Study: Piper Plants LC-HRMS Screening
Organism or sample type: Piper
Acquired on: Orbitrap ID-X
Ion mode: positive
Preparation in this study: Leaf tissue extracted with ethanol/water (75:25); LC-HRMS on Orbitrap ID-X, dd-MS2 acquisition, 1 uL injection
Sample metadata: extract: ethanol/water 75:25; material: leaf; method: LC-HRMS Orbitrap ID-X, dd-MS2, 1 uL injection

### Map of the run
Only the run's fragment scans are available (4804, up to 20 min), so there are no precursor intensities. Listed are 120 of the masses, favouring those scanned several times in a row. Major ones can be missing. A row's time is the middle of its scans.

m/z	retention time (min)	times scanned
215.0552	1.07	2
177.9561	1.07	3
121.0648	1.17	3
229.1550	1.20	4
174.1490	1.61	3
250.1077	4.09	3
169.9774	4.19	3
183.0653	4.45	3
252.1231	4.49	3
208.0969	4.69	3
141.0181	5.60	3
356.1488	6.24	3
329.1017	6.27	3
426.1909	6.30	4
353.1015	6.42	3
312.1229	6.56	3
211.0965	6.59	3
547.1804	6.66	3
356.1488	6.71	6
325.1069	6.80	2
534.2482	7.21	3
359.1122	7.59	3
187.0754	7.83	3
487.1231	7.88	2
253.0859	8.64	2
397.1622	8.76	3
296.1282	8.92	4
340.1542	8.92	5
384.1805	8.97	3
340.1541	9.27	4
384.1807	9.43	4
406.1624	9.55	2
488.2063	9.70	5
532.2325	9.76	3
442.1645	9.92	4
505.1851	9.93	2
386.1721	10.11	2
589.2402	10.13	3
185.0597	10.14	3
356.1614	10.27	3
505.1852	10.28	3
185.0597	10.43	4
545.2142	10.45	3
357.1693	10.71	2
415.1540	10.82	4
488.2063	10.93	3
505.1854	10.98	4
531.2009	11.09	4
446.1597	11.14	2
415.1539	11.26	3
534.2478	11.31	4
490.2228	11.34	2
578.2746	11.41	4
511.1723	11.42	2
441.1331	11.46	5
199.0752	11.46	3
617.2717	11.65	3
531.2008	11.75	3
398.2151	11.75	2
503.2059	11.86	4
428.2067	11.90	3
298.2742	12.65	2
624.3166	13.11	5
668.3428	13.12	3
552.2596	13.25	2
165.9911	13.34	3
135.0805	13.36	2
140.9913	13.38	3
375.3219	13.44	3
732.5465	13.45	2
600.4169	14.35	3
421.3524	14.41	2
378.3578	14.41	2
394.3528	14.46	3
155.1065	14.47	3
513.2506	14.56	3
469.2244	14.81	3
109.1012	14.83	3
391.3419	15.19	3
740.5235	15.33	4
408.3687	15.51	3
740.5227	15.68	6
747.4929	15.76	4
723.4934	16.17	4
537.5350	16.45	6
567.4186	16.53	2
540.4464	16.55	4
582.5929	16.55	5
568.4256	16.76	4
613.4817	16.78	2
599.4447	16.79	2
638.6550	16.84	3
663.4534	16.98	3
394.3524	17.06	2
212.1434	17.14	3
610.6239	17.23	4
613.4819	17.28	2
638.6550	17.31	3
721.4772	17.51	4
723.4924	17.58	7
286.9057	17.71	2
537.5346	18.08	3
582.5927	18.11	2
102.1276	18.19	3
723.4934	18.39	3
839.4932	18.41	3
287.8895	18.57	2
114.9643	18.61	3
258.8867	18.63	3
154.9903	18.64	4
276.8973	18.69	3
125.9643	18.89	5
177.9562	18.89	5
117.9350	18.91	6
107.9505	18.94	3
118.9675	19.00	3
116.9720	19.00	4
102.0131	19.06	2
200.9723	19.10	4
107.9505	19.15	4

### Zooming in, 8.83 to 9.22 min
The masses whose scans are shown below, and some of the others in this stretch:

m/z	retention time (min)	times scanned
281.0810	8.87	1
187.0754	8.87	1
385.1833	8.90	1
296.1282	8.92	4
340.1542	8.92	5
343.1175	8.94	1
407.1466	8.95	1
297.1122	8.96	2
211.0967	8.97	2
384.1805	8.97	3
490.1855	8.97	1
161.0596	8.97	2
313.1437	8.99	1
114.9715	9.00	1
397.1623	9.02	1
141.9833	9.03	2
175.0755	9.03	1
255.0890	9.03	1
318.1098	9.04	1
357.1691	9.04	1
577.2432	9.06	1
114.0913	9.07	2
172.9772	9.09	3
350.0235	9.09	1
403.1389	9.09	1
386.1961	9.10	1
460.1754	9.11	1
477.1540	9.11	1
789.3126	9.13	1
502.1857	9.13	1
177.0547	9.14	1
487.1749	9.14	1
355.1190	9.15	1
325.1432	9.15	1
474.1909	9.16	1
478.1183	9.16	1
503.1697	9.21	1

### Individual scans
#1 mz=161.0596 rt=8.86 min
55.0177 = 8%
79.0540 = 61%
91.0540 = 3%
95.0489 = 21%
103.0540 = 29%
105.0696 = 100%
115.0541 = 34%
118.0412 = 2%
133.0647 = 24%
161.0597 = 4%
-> Composition C10H9O2+; not identified further. Estimated probability 1.00.
Peaks: 161.0597: C10H9O2+ precursor; 133.0647: C9H9O+ (CO lost); 115.0541: C9H7+ (CH2O2 lost); 105.0696: C8H9+ (C2O2 lost); 103.0540: C8H7+ (C2H2O2 lost); 95.0489: C6H7O+ (C4H2O lost); 79.0540: C6H7+ (C4H2O2 lost); 55.0177: C3H3O+

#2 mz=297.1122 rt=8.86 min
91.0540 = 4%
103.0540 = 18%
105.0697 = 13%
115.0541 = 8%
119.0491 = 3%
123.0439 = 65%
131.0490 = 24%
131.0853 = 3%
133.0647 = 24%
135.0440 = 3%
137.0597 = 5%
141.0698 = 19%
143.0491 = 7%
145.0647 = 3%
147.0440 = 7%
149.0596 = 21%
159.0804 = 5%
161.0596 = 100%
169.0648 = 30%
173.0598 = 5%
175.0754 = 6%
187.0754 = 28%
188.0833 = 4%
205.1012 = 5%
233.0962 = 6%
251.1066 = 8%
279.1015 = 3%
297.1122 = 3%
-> Composition C18H17O4+; not identified further. Estimated probability 1.00.
Peaks: 297.1122: C18H17O4+ precursor; 251.1066: C17H15O2+ (CH2O2 lost); 233.0962: C17H13O+ (CH2O2 + H2O lost); 205.1012: C16H13+ (C2H4O4 lost); 187.0754: C12H11O2+; 175.0754: C11H11O2+; 173.0598: C11H9O2+; 169.0648: C12H9O+; 161.0596: C10H9O2+; 159.0804: C11H11O+; 149.0596: C9H9O2+; 147.0440: C9H7O2+; 143.0491: C10H7O+; 141.0698: C11H9+; 137.0597: C8H9O2+; 133.0647: C9H9O+; 131.0490: C9H7O+; 123.0439: C7H7O2+; 115.0541: C9H7+; 105.0697: C8H9+; 103.0540: C8H7+

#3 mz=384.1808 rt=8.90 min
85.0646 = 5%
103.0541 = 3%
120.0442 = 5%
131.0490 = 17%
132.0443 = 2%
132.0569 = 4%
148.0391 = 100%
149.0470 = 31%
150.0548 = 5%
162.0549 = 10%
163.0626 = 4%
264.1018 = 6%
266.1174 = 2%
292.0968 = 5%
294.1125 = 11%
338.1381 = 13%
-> Composition C22H26NO5+; not identified further. Estimated probability 0.97.
Peaks: 338.1381: C20H20NO4+ (C2H6O lost); 294.1125: C18H16NO3+ (C4H10O2 lost); 264.1018: C17H14NO2+; 162.0549: C9H8NO2+; 150.0548: C8H8NO2+; 149.0470: C8H7NO2+•; 148.0391: C8H6NO2+; 131.0490: C9H7O+; 120.0442: C7H6NO+; 85.0646: C5H9O+

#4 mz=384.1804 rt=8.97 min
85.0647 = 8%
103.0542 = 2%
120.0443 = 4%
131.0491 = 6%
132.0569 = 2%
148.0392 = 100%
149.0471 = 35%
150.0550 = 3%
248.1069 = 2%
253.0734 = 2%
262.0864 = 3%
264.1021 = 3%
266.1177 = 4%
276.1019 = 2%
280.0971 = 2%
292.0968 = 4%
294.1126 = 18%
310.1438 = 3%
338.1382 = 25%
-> Ion C22H26NO5+, likely [M+H]+ of C22H25NO5; structure open. Estimated probability 0.95.
Peaks: 338.1382: C20H20NO4+ (C2H6O lost); 294.1126: C18H16NO3+ (C4H10O2 lost); 266.1177: C17H16NO2+; 149.0471: C8H7NO2+•; 148.0392: C8H6NO2+; 131.0491: C9H7O+; 120.0443: C7H6NO+; 85.0647: C5H9O+

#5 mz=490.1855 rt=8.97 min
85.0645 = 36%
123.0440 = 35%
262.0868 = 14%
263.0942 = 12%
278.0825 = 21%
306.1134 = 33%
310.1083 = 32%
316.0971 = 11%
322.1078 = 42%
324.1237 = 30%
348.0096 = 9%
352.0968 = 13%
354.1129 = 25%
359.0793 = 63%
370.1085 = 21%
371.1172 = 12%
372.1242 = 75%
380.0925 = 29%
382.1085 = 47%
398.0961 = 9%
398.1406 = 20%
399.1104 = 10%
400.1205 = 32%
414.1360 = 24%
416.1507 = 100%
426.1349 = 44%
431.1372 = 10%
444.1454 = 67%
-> Small ions: 123.0440 C7H7O2+, 85.0645 C5H9O+.

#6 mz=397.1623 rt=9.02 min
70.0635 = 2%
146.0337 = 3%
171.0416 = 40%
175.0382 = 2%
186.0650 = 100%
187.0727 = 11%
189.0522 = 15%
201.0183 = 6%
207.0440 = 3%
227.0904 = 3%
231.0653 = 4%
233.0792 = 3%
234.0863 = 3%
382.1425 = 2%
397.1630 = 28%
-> Ion C21H26NaO6+, likely [M+Na]+ of C21H26O6; structure open. Estimated probability 0.98.
Peaks: 397.1630: C21H26NaO6+ precursor; 189.0522: C9H10NaO3+; 187.0727: C10H12NaO2+; 186.0650: C10H11NaO2+•; 171.0416: C9H8NaO2+
Possible structures for C21H26O6 [M+Na]+ (probability): CC=Cc1ccc(OC(C)C(O)c2cc(O)c(OC)c(OC)c2)c(OC)c1: 0.10; CC=Cc1ccc(OC(C)C(O)c2cc(OC)c(O)c(OC)c2)c(OC)c1: 0.06; none of these: 0.84

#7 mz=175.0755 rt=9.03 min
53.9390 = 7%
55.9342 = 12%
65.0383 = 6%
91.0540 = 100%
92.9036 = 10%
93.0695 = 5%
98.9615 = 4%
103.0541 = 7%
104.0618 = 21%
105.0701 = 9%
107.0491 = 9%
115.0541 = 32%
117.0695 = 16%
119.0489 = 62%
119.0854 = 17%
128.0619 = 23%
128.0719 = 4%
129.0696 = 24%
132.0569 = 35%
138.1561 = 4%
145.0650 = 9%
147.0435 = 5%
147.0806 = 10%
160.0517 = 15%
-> Composition C11H11O2+; not identified further. Estimated probability 1.00.
Peaks: 160.0517: C10H8O2+•; 147.0806: C10H11O+ (CO lost); 147.0435: C9H7O2+ (C2H4 lost); 145.0650: C10H9O+ (CH2O lost); 132.0569: C9H8O+•; 129.0696: C10H9+ (CH2O2 lost); 128.0619: C10H8+•; 119.0854: C9H11+ (C2O2 lost); 119.0489: C8H7O+ (C3H4O lost); 117.0695: C9H9+ (C2H2O2 lost); 115.0541: C9H7+ (C2H4O2 lost); 107.0491: C7H7O+ (C4H4O lost); 105.0701: C8H9+ (C3H2O2 lost); 104.0618: C8H8+•; 103.0541: C8H7+ (C3H4O2 lost); 93.0695: C7H9+ (C4H2O2 lost); 91.0540: C7H7+ (C4H4O2 lost); 65.0383: C5H5+

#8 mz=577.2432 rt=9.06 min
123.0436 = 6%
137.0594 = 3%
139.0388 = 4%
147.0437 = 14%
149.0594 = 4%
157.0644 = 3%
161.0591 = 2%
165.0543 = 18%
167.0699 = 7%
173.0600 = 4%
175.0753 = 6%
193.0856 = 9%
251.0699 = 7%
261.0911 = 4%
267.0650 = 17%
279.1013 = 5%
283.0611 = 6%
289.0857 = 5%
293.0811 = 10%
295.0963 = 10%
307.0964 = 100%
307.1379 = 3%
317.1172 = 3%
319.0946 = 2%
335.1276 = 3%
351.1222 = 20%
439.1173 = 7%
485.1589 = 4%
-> Best ion formula, uncertain: C33H37O9+. Estimated probability 0.60.
Peaks: 351.1222: C21H19O5+; 307.0964: C19H15O4+; 295.0963: C18H15O4+; 293.0811: C18H13O4+; 289.0857: C19H13O3+; 279.1013: C18H15O3+; 267.0650: C16H11O4+; 251.0699: C16H11O3+; 193.0856: C11H13O3+; 175.0753: C11H11O2+; 167.0699: C9H11O3+; 165.0543: C9H9O3+; 147.0437: C9H7O2+; 123.0436: C7H7O2+

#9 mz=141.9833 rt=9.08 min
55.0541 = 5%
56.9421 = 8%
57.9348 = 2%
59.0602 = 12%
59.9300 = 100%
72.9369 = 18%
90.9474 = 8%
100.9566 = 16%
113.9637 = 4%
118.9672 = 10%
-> Likely inorganic or metal-containing ion. Estimated probability 0.80.

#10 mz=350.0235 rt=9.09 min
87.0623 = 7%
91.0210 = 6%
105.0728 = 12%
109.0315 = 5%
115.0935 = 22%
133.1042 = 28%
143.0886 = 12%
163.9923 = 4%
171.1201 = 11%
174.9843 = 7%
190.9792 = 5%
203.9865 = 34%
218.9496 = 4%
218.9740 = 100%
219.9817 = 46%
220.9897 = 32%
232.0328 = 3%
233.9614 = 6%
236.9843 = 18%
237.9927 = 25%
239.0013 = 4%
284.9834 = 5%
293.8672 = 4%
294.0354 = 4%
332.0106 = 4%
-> Likely inorganic or metal-containing ion. Estimated probability 0.80.

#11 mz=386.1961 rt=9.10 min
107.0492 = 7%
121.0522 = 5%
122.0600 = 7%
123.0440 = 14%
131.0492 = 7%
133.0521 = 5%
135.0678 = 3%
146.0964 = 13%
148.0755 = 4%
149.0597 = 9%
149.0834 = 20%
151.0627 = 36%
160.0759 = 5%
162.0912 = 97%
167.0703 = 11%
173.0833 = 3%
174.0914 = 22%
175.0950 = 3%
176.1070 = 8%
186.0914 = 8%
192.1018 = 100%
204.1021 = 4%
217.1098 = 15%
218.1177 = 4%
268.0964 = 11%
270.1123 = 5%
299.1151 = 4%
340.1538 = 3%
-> Composition C22H28NO5+; not identified further. Estimated probability 0.97.
Peaks: 270.1123: C16H16NO3+; 268.0964: C16H14NO3+; 217.1098: C13H15NO2+•; 192.1018: C11H14NO2+; 186.0914: C12H12NO+; 176.1070: C11H14NO+; 174.0914: C11H12NO+; 167.0703: C9H11O3+; 162.0912: C10H12NO+; 160.0759: C10H10NO+; 151.0627: C8H9NO2+•; 149.0834: C9H11NO+•; 149.0597: C9H9O2+; 148.0755: C9H10NO+; 146.0964: C10H12N+; 131.0492: C9H7O+; 123.0440: C7H7O2+; 122.0600: C7H8NO+; 107.0492: C7H7O+

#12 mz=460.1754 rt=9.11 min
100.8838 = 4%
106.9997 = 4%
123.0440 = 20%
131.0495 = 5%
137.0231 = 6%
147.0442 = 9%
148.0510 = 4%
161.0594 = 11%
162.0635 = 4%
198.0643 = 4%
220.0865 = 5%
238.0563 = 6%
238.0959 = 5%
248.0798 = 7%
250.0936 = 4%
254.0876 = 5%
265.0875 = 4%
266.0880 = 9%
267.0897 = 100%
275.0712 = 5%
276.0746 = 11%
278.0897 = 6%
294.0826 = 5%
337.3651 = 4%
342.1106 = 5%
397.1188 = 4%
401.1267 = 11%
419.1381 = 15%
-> Best ion formula, uncertain: C27H26NO6+. This ion alone may not settle the call.

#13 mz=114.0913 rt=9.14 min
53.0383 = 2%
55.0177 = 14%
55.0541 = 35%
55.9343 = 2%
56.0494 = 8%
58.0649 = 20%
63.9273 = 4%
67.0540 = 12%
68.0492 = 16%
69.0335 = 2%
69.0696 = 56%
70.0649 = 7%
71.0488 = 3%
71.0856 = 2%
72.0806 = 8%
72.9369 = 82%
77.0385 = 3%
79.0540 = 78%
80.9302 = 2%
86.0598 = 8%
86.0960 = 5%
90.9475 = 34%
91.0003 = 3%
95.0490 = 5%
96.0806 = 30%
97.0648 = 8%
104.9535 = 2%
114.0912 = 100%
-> Ion C6H12NO+, likely [M+H]+ of C6H11NO; structure open. Estimated probability 0.79.
Peaks: 114.0912: C6H12NO+ precursor; 97.0648: C6H9O+ (NH3 lost); 96.0806: C6H10N+ (H2O lost); 86.0960: C5H12N+ (CO lost); 86.0598: C4H8NO+ (C2H4 lost); 79.0540: C6H7+ (H2O + NH3 lost); 72.0806: C4H10N+ (C2H2O lost); 70.0649: C4H8N+ (C2H4O lost); 69.0696: C5H9+ (CH3NO lost); 68.0492: C4H6N+ (C2H6O lost); 67.0540: C5H7+ (CH5NO lost); 58.0649: C3H8N+ (C3H4O lost); 56.0494: C3H6N+ (C3H6O lost); 55.0541: C4H7+ (C2H5NO lost); 55.0177: C3H3O+ (C3H9N lost)
Possible structures (probability): Caprolactam, OC1=NCCCCC1 as [M+H]+: 0.12; Aminocaproic acid, NCCCCCC(=O)O as [M+H-H2O]+: 0.04; Leucine, CC(C)CC(N)C(=O)O as [M+H-H2O]+: 0.04; 3-iminohexan-2-one, CCCC(=N)C(C)=O as [M+H]+: 0.03; none of these: 0.77

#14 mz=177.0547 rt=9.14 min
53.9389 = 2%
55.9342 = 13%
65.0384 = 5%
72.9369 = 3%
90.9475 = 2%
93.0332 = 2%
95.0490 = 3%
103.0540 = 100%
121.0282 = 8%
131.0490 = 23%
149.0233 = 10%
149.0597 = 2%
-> Composition C10H9O3+; not identified further. Estimated probability 1.00.
Peaks: 149.0233: C8H5O3+ (C2H4 lost); 131.0490: C9H7O+ (CH2O2 lost); 121.0282: C7H5O2+ (C3H4O lost); 103.0540: C8H7+ (C2H2O3 lost); 65.0384: C5H5+

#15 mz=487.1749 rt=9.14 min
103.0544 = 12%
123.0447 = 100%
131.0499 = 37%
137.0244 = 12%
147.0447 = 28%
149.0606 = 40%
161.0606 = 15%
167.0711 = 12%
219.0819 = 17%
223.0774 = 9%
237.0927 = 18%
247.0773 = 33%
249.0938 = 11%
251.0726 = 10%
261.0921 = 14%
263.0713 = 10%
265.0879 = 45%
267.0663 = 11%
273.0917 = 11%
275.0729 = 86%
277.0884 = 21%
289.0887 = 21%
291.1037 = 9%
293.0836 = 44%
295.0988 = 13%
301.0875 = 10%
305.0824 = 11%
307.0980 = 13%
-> Likely calcium adduct ion: CaC17H37NO10S+. Estimated probability 0.61.

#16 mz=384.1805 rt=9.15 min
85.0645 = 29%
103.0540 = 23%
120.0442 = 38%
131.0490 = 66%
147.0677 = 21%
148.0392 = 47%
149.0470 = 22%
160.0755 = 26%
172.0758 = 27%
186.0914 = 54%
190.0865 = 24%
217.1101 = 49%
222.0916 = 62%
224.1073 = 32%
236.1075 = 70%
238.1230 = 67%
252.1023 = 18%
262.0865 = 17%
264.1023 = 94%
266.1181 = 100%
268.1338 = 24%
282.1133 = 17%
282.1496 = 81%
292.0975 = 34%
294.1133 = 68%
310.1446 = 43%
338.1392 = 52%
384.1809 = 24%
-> Ion C22H26NO5+, likely [M+H]+ of C22H25NO5; structure open. Estimated probability 0.83.
Peaks: 384.1809: C22H26NO5+ precursor; 252.1023: C16H14NO2+; 238.1230: C16H16NO+; 224.1073: C15H14NO+; 222.0916: C15H12NO+; 217.1101: C13H15NO2+•; 190.0865: C11H12NO2+; 186.0914: C12H12NO+; 172.0758: C11H10NO+; 160.0755: C10H10NO+; 149.0470: C8H7NO2+•; 148.0392: C8H6NO2+; 147.0677: C9H9NO+•; 131.0490: C9H7O+; 120.0442: C7H6NO+; 103.0540: C8H7+; 85.0645: C5H9O+

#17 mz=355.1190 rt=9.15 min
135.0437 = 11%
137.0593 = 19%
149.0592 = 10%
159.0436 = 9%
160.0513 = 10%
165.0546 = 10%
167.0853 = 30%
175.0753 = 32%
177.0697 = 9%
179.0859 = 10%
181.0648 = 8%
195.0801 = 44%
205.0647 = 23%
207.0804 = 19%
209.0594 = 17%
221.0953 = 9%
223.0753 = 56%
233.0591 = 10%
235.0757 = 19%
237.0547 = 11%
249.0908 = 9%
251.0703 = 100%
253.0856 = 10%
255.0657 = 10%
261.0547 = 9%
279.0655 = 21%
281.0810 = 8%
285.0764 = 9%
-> Ion C20H19O6+, likely [M+H]+ of C20H18O6; structure open. Estimated probability 0.88.
Peaks: 281.0810: C17H13O4+ (C3H6O2 lost); 279.0655: C17H11O4+ (C3H8O2 lost); 261.0547: C17H9O3+; 253.0856: C16H13O3+; 251.0703: C16H11O3+; 249.0908: C17H13O2+; 237.0547: C15H9O3+; 235.0757: C16H11O2+; 233.0591: C16H9O2+; 223.0753: C15H11O2+; 221.0953: C16H13O+; 209.0594: C14H9O2+; 207.0804: C15H11O+; 205.0647: C15H9O+; 195.0801: C14H11O+; 181.0648: C13H9O+; 179.0859: C14H11+; 177.0697: C14H9+; 175.0753: C11H11O2+; 167.0853: C13H11+; 165.0546: C9H9O3+; 159.0436: C10H7O2+; 149.0592: C9H9O2+; 137.0593: C8H9O2+; 135.0437: C8H7O2+

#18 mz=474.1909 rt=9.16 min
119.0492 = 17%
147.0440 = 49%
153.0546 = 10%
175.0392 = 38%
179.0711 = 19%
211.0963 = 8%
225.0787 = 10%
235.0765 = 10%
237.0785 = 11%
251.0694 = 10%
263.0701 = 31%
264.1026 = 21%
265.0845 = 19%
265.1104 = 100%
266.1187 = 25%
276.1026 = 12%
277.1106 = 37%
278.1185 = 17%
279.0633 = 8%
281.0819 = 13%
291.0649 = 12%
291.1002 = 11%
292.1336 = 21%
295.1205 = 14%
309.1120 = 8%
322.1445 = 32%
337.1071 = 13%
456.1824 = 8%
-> Best ion formula, uncertain: C28H28NO6+.

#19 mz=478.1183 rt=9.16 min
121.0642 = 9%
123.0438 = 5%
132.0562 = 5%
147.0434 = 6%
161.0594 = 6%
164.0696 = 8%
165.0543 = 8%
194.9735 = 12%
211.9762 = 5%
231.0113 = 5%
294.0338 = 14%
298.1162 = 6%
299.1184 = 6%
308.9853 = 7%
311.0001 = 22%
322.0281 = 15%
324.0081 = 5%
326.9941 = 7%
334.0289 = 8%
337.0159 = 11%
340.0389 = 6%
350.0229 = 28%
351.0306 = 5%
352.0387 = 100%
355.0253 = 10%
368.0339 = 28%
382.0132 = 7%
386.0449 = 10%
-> Small ions: 123.0438 C7H7O2+, 121.0642 C8H9O+.

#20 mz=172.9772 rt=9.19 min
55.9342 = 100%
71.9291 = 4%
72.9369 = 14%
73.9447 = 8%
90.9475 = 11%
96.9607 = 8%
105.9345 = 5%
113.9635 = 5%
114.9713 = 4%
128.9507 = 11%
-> Likely inorganic or metal-containing ion. Estimated probability 0.80.

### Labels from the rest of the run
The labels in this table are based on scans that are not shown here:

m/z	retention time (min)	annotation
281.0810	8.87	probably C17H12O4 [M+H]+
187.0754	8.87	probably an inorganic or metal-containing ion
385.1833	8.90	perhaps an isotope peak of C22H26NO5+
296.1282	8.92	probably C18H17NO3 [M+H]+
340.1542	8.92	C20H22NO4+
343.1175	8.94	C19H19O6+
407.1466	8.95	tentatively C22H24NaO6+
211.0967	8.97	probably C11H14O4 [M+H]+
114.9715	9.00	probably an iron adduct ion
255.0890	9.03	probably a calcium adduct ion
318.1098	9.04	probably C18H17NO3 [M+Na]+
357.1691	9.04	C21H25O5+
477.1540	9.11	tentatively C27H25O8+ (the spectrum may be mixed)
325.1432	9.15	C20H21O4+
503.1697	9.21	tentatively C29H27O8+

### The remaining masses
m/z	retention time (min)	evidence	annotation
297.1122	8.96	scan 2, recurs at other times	C18H17O4+ (perhaps background, or a peak's tail)
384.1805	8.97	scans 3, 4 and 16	probably C22H25NO5 [M+H]+
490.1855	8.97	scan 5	unknown
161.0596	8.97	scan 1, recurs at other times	C10H9O2+ (perhaps background, or a peak's tail)
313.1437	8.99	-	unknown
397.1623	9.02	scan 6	probably C21H26O6 [M+Na]+
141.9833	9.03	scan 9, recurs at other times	probably an inorganic or metal-containing ion (perhaps background, or a peak's tail)
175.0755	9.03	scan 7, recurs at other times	C11H11O2+ (perhaps background, or a peak's tail)
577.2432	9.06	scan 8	tentatively C33H37O9+
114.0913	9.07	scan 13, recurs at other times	probably C6H11NO [M+H]+ (perhaps background, or a peak's tail)
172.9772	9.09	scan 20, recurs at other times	probably an inorganic or metal-containing ion (perhaps background, or a peak's tail)
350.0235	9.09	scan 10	probably an inorganic or metal-containing ion
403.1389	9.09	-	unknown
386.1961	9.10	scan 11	C22H28NO5+
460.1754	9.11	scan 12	tentatively C27H26NO6+
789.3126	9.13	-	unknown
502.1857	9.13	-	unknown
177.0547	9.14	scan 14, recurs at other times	C10H9O3+ (perhaps background, or a peak's tail)
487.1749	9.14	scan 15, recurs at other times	probably a calcium adduct ion (perhaps background, or a peak's tail)
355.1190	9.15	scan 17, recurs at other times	probably C20H18O6 [M+H]+ (perhaps background, or a peak's tail)
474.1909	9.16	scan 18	tentatively C28H28NO6+
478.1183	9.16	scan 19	unknown